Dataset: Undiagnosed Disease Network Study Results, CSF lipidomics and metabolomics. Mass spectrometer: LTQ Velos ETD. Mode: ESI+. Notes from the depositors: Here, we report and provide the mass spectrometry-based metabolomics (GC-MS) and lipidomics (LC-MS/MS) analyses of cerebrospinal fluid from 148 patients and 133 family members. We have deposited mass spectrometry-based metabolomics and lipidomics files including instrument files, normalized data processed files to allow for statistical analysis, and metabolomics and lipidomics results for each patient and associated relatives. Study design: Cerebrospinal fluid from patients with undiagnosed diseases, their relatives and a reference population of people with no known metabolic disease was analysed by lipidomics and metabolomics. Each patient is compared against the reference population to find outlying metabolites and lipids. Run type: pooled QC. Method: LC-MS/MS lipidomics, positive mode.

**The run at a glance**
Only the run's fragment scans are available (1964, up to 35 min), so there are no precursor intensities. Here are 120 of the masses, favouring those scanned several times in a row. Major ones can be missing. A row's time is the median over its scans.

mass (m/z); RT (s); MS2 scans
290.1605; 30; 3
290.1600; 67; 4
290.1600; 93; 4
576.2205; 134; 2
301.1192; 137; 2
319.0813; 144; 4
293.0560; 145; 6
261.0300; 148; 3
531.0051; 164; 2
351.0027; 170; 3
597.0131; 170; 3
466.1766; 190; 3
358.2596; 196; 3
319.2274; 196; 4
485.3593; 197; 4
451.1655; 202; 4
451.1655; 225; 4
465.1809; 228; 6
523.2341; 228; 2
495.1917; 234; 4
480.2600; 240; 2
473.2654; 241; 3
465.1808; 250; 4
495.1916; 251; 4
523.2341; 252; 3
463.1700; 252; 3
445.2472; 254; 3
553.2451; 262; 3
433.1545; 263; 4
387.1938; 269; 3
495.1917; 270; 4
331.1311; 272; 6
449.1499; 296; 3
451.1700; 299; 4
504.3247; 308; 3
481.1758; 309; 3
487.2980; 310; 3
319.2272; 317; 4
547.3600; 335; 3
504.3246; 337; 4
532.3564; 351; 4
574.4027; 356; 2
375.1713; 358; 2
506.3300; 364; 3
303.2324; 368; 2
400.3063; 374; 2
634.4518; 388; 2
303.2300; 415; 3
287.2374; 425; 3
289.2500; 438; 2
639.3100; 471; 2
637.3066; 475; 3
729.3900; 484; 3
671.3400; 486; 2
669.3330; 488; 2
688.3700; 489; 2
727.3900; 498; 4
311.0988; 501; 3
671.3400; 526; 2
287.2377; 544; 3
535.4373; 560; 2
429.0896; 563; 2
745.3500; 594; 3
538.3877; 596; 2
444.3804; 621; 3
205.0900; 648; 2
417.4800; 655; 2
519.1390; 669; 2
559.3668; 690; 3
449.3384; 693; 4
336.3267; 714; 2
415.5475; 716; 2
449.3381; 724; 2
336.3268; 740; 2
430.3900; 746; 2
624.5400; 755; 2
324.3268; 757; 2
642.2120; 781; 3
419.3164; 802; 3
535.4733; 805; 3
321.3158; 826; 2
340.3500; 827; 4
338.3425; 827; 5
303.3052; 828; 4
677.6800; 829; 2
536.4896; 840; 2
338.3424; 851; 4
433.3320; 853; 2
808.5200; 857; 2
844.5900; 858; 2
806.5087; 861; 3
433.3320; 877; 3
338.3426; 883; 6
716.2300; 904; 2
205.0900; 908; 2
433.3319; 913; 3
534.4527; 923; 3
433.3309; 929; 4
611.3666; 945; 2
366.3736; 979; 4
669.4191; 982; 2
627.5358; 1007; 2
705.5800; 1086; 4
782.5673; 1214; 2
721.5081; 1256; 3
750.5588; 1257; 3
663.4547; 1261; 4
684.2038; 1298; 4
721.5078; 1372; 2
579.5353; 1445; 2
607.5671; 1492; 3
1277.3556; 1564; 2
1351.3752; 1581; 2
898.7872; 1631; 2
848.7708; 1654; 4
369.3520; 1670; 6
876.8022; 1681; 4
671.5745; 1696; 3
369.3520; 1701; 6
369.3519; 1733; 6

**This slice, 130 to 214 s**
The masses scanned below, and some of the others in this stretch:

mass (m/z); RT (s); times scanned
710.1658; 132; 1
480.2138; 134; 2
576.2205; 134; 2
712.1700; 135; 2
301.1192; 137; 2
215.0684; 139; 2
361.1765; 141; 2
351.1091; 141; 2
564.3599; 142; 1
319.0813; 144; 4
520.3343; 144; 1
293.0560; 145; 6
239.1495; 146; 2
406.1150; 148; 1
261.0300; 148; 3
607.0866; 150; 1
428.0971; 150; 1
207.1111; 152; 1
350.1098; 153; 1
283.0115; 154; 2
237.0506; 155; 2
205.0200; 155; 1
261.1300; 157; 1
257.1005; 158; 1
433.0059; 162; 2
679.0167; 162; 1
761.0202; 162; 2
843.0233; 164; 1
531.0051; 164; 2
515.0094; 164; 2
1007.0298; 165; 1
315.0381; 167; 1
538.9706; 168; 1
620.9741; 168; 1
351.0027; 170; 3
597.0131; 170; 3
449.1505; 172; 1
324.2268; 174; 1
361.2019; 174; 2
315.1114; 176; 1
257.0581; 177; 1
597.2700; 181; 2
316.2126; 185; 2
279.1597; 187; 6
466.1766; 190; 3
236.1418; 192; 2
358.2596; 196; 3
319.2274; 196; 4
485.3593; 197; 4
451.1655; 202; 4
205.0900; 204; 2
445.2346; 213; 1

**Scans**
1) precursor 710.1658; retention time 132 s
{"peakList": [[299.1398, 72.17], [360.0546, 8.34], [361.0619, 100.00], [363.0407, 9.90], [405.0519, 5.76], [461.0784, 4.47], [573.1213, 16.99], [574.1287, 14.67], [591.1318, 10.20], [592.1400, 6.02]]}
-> Ranked ion formulas (unconfirmed): C22H37N3O21P+ 0.09. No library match.

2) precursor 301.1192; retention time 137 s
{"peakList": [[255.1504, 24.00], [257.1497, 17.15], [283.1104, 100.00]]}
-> Composition C16H17N2O4+; not identified further. This scan alone may not settle the call.

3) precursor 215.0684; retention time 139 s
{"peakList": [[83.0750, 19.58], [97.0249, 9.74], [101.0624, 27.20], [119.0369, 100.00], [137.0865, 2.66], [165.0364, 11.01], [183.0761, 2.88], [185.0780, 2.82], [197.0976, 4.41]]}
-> Best ion formula, uncertain: C11H12NaO3+. This scan alone may not settle the call. Much of the strong signal is not assigned to this ion.

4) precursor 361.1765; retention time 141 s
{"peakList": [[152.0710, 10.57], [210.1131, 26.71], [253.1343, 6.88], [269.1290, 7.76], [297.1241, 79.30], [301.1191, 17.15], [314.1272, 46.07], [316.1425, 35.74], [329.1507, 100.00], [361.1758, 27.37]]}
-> Mass differences fit CH4O to 329.1507. Ion C19H25N2O5+, likely [M+H]+ of C19H24N2O5; structure open. Estimated probability 0.88.

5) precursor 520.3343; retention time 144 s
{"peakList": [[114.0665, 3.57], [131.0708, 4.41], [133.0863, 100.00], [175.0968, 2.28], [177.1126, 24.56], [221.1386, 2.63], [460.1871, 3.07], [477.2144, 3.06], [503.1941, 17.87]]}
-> [M+NH4]+ of C22H46O12, probably undecaethylene glycol, OCCOCCOCCOCCOCCOCCOCCOCCOCCOCCOCCO. Estimated probability 0.85.
Possible structures for C22H46O12 [M+NH4]+ (probability):
undecaethylene glycol, OCCOCCOCCOCCOCCOCCOCCOCCOCCOCCOCCO 0.85
something else 0.15

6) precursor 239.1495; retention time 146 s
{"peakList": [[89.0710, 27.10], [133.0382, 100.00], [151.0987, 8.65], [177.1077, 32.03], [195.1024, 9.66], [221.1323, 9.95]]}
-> Composition C10H23O6+; not identified further. This scan alone may not settle the call. Much of the strong signal is not assigned to this ion.

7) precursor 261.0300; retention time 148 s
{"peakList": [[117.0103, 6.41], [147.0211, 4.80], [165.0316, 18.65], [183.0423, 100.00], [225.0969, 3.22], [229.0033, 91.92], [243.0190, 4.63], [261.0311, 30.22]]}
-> Likely metal adduct ion. Estimated probability 0.72.

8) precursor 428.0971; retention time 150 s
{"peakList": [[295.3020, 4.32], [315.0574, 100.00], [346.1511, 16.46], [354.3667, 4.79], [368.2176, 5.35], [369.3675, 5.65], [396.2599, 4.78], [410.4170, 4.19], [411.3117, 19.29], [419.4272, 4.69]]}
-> Best ion formula, uncertain: C21H23BrN3O2+. This scan alone may not settle the call.

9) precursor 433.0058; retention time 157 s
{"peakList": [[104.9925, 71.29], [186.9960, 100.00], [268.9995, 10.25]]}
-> Likely salt cluster ion: C10H15O10Na6+. Estimated probability 0.87.

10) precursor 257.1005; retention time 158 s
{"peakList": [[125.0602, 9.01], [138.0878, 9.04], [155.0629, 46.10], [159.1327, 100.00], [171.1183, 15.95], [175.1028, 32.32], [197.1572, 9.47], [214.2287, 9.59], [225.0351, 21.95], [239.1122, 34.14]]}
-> By mass alone: 125.0602 C7H9O2+. Formula: undetermined. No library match.

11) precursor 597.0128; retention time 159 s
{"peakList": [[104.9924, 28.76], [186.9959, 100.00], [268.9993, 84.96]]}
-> Likely salt cluster ion: C14H21O14Na8+. Estimated probability 0.94.

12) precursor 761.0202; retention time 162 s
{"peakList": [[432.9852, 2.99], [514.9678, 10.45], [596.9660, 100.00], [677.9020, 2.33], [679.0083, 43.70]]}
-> Likely salt cluster ion: C18H27O18Na10+. This scan alone may not settle the call. Estimated probability 0.84.

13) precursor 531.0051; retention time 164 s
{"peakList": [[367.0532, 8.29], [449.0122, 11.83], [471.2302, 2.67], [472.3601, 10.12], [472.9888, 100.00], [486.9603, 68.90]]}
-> Likely inorganic or metal-containing ion. This scan alone may not settle the call. Estimated probability 0.78.

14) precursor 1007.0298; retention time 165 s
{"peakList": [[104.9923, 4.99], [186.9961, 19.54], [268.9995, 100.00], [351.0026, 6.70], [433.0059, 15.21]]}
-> Likely salt cluster ion: C24H36O24Na13+. Estimated probability 0.54.

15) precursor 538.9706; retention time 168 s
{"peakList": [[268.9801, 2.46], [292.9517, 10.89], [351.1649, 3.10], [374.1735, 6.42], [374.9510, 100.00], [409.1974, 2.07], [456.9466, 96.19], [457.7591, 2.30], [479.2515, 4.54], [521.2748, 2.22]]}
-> Likely inorganic or metal-containing ion. This scan alone may not settle the call. Estimated probability 0.78.

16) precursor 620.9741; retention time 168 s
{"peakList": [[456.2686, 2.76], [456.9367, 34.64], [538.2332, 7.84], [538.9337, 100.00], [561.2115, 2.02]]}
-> Likely inorganic or metal-containing ion. This scan alone may not settle the call. Estimated probability 0.74.

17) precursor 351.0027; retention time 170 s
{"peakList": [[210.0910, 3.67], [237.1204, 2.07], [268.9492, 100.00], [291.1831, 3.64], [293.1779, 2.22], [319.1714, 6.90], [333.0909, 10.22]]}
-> Likely salt cluster ion: C8H12O8Na5+. This scan alone may not settle the call. Estimated probability 0.95.

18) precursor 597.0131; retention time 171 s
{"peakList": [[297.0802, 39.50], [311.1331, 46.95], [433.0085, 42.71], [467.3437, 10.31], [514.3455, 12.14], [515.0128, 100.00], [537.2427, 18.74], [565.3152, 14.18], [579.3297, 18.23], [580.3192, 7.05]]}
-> Likely salt cluster ion: C14H21O14Na8+. This scan alone may not settle the call. Estimated probability 0.92.

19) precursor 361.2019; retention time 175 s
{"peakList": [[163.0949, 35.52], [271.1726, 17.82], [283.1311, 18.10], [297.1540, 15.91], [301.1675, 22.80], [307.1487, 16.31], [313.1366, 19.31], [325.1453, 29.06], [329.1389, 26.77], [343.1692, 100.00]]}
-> Composition C21H29O5+; not identified further. This scan alone may not settle the call. Much of the strong signal is not assigned to this ion.

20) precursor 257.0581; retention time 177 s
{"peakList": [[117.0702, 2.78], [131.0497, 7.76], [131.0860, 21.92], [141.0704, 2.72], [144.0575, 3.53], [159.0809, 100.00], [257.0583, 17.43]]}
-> Mass differences fit H3PO4 to 159.0809. By mass alone: 131.0860 C10H11+. Ranked ion formulas (unconfirmed): C11H14O5P+ 0.27; C12H14ClO4+ 0.19. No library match.

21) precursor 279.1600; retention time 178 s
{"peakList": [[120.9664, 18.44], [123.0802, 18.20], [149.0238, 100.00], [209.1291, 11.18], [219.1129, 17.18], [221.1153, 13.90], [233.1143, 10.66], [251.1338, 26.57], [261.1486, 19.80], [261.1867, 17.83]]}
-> Mass differences fit H2O to 261.1486. Ion C16H23O4+, likely [M+H]+ of C16H22O4; structure open. Estimated probability 0.74. Class: Benzene and substituted derivatives.
Possible structures for C16H22O4 [M+H]+ (probability):
Dibutyl phthalate, CCCCOC(=O)c1ccccc1C(=O)OCCCC 0.35
something else 0.65

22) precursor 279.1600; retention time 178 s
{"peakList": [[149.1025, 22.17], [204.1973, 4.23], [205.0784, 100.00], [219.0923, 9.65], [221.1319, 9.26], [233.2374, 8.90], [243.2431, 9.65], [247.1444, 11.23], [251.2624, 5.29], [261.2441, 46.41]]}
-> Composition C16H23O4+; not identified further. This scan alone may not settle the call. Much of the strong signal is not assigned to this ion.

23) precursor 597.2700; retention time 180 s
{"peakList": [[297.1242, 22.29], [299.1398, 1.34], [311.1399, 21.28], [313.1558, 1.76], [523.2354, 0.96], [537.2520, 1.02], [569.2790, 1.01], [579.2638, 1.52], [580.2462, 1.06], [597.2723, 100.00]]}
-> Ion C34H37N4O6+, likely [M+H]+ of C34H36N4O6; structure open. Estimated probability 0.89.
Possible structures for C34H36N4O6 [M+H]+ (probability):
C=CC1=C(C)C(C=c2[nH]c(=Cc3[nH]c(C=C4NC(=O)C(C)=C4C=C)c(C)c3CCC(=O)O)c(CCC(=O)OC)c2C)=NC1=O (in silico) 0.05
C=CC1=C(C)C(C=c2[nH]c(=Cc3[nH]c(C=C4NC(=O)C(C)=C4C=C)c(C)c3CCC(=O)OC)c(CCC(=O)O)c2C)=NC1=O (in silico) 0.05
something else 0.90

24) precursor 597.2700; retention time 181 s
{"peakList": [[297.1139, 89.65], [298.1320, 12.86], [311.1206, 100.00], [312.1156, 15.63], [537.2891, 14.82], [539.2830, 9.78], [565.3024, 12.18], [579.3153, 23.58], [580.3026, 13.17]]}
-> Composition C34H37N4O6+; not identified further. This scan alone may not settle the call.

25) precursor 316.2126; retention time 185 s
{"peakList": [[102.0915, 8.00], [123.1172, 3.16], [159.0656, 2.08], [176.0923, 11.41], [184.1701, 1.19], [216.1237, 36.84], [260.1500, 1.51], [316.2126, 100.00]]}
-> [M+H]+ of C16H29NO5; best candidate, uncertain: COC(=O)CCC(=O)OCCN1C(C)(C)CC(O)CC1(C)C. Estimated probability 0.64.
Possible structures for C16H29NO5 [M+H]+ (probability):
COC(=O)CCC(=O)OCCN1C(C)(C)CC(O)CC1(C)C 0.64
C=C(CC(=O)OC)OOCCN1C(C)(C)CC(O)CC1(C)C 0.06
COC(=O)CCC(=O)OCCN1C(C)(C)CCC(O)C1(C)C 0.03
something else 0.27

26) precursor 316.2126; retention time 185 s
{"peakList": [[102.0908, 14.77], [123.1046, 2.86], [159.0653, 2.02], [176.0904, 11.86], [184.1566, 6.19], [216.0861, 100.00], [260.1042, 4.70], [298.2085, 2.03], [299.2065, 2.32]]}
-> Composition C16H30NO5+; not identified further. This scan alone may not settle the call.

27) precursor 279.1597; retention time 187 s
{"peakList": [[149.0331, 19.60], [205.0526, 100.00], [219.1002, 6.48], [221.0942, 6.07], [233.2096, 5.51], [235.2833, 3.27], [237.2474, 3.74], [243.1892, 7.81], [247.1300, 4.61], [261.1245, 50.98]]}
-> Composition C16H23O4+; not identified further. This scan alone may not settle the call. Much of the strong signal is not assigned to this ion.

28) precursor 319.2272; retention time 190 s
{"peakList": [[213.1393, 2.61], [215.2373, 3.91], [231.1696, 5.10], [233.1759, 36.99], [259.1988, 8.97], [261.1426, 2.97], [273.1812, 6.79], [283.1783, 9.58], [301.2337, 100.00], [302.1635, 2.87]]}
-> Composition C20H31O3+; not identified further. This scan alone may not settle the call. Much of the strong signal is not assigned to this ion.

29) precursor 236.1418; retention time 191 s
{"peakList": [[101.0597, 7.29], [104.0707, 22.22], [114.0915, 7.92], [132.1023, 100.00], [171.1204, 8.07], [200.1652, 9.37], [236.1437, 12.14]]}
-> By mass alone: 132.1023 C6H14NO2+, 114.0915 C6H12NO+, 104.0707 C4H10NO2+, 101.0597 C5H9O2+. Formula: undetermined. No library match.

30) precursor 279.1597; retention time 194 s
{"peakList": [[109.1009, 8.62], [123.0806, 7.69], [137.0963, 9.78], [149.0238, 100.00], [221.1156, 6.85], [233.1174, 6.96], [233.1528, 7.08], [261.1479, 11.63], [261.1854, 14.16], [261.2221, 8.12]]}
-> Ion C16H23O4+, likely [M+H]+ of C16H22O4; structure open. Estimated probability 0.96. Class: Benzene and substituted derivatives.
Possible structures for C16H22O4 [M+H]+ (probability):
Dibutyl phthalate, CCCCOC(=O)c1ccccc1C(=O)OCCCC 0.17
MEHP, CCCCC(CC)COC(=O)c1ccccc1C(=O)O 0.04
Octyl hydrogen phthalate, CCCCCCCCOC(=O)c1ccccc1C(=O)O 0.04
something else 0.75

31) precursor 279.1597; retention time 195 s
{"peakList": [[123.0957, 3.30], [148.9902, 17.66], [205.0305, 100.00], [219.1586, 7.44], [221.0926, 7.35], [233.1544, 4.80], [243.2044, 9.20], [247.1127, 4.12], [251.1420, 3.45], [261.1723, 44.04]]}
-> Best ion formula, uncertain: C16H23O4+. Much of the strong signal is not assigned to this ion.

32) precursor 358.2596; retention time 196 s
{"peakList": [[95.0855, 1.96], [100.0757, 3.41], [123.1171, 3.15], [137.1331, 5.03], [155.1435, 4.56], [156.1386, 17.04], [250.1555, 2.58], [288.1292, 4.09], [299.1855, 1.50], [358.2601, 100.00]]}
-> By mass alone: 156.1386 C9H18NO+, 155.1435 C10H19O+, 137.1331 C10H17+, 123.1171 C9H15+, 100.0757 C5H10NO+. Ranked ion formulas (unconfirmed): C19H36NO5+ 0.79. The first would be C19H35NO5 as [M+H]+. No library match.

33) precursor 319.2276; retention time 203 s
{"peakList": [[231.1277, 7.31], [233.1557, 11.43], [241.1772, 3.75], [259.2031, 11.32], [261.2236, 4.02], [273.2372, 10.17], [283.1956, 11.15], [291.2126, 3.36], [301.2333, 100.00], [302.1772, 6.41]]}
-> Composition C20H31O3+; not identified further. This scan alone may not settle the call. Much of the strong signal is not assigned to this ion.

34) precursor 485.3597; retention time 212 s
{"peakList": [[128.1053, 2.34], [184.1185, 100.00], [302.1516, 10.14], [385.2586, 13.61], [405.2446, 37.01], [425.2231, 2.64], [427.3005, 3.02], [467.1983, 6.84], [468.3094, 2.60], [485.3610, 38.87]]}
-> Best ion formula, uncertain: C26H49N2O6+. This scan alone may not settle the call. Much of the strong signal is not assigned to this ion.

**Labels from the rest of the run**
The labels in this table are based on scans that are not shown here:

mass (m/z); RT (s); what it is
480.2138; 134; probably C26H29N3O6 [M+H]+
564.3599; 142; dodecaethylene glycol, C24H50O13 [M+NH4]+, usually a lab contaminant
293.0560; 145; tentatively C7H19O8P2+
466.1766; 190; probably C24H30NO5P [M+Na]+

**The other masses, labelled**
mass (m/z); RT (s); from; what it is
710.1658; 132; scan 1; not assigned
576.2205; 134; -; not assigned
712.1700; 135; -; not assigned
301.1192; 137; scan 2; probably C16H17N2O4+
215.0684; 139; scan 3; tentatively C11H12NaO3+ (the spectrum may be mixed)
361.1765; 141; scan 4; probably C19H24N2O5 [M+H]+
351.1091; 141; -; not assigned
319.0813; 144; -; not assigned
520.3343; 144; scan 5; likely undecaethylene glycol, C22H46O12 [M+NH4]+, usually a lab contaminant
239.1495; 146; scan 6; probably C10H23O6+ (the spectrum may be mixed)
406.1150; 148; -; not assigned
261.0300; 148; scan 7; probably a metal adduct ion
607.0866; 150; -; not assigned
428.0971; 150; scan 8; tentatively C21H23BrN3O2+
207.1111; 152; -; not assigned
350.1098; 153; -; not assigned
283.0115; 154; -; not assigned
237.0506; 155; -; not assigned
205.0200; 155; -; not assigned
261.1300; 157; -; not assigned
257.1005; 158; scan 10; not assigned
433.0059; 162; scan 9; probably a salt cluster ion
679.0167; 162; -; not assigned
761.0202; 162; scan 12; probably a salt cluster ion
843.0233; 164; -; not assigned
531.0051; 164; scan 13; probably an inorganic or metal-containing ion
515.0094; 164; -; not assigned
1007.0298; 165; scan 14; probably a salt cluster ion
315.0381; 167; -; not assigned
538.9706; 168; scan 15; probably an inorganic or metal-containing ion
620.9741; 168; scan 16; probably an inorganic or metal-containing ion
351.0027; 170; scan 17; probably a salt cluster ion
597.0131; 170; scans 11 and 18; probably a salt cluster ion
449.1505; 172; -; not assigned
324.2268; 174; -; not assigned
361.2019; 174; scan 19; probably C21H29O5+ (the spectrum may be mixed)
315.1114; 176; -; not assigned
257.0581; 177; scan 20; not assigned
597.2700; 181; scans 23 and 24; probably C34H36N4O6 [M+H]+
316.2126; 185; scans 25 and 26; tentatively COC(=O)CCC(=O)OCCN1C(C)(C)CC(O)CC1(C)C, C16H29NO5 [M+H]+, usually a lab contaminant
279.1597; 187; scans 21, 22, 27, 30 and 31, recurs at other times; probably C16H22O4 [M+H]+ (perhaps background, or a peak's tail)
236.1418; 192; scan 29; not assigned
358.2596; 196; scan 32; not assigned
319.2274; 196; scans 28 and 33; probably C20H31O3+ (the spectrum may be mixed)
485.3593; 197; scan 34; tentatively C26H49N2O6+ (the spectrum may be mixed)
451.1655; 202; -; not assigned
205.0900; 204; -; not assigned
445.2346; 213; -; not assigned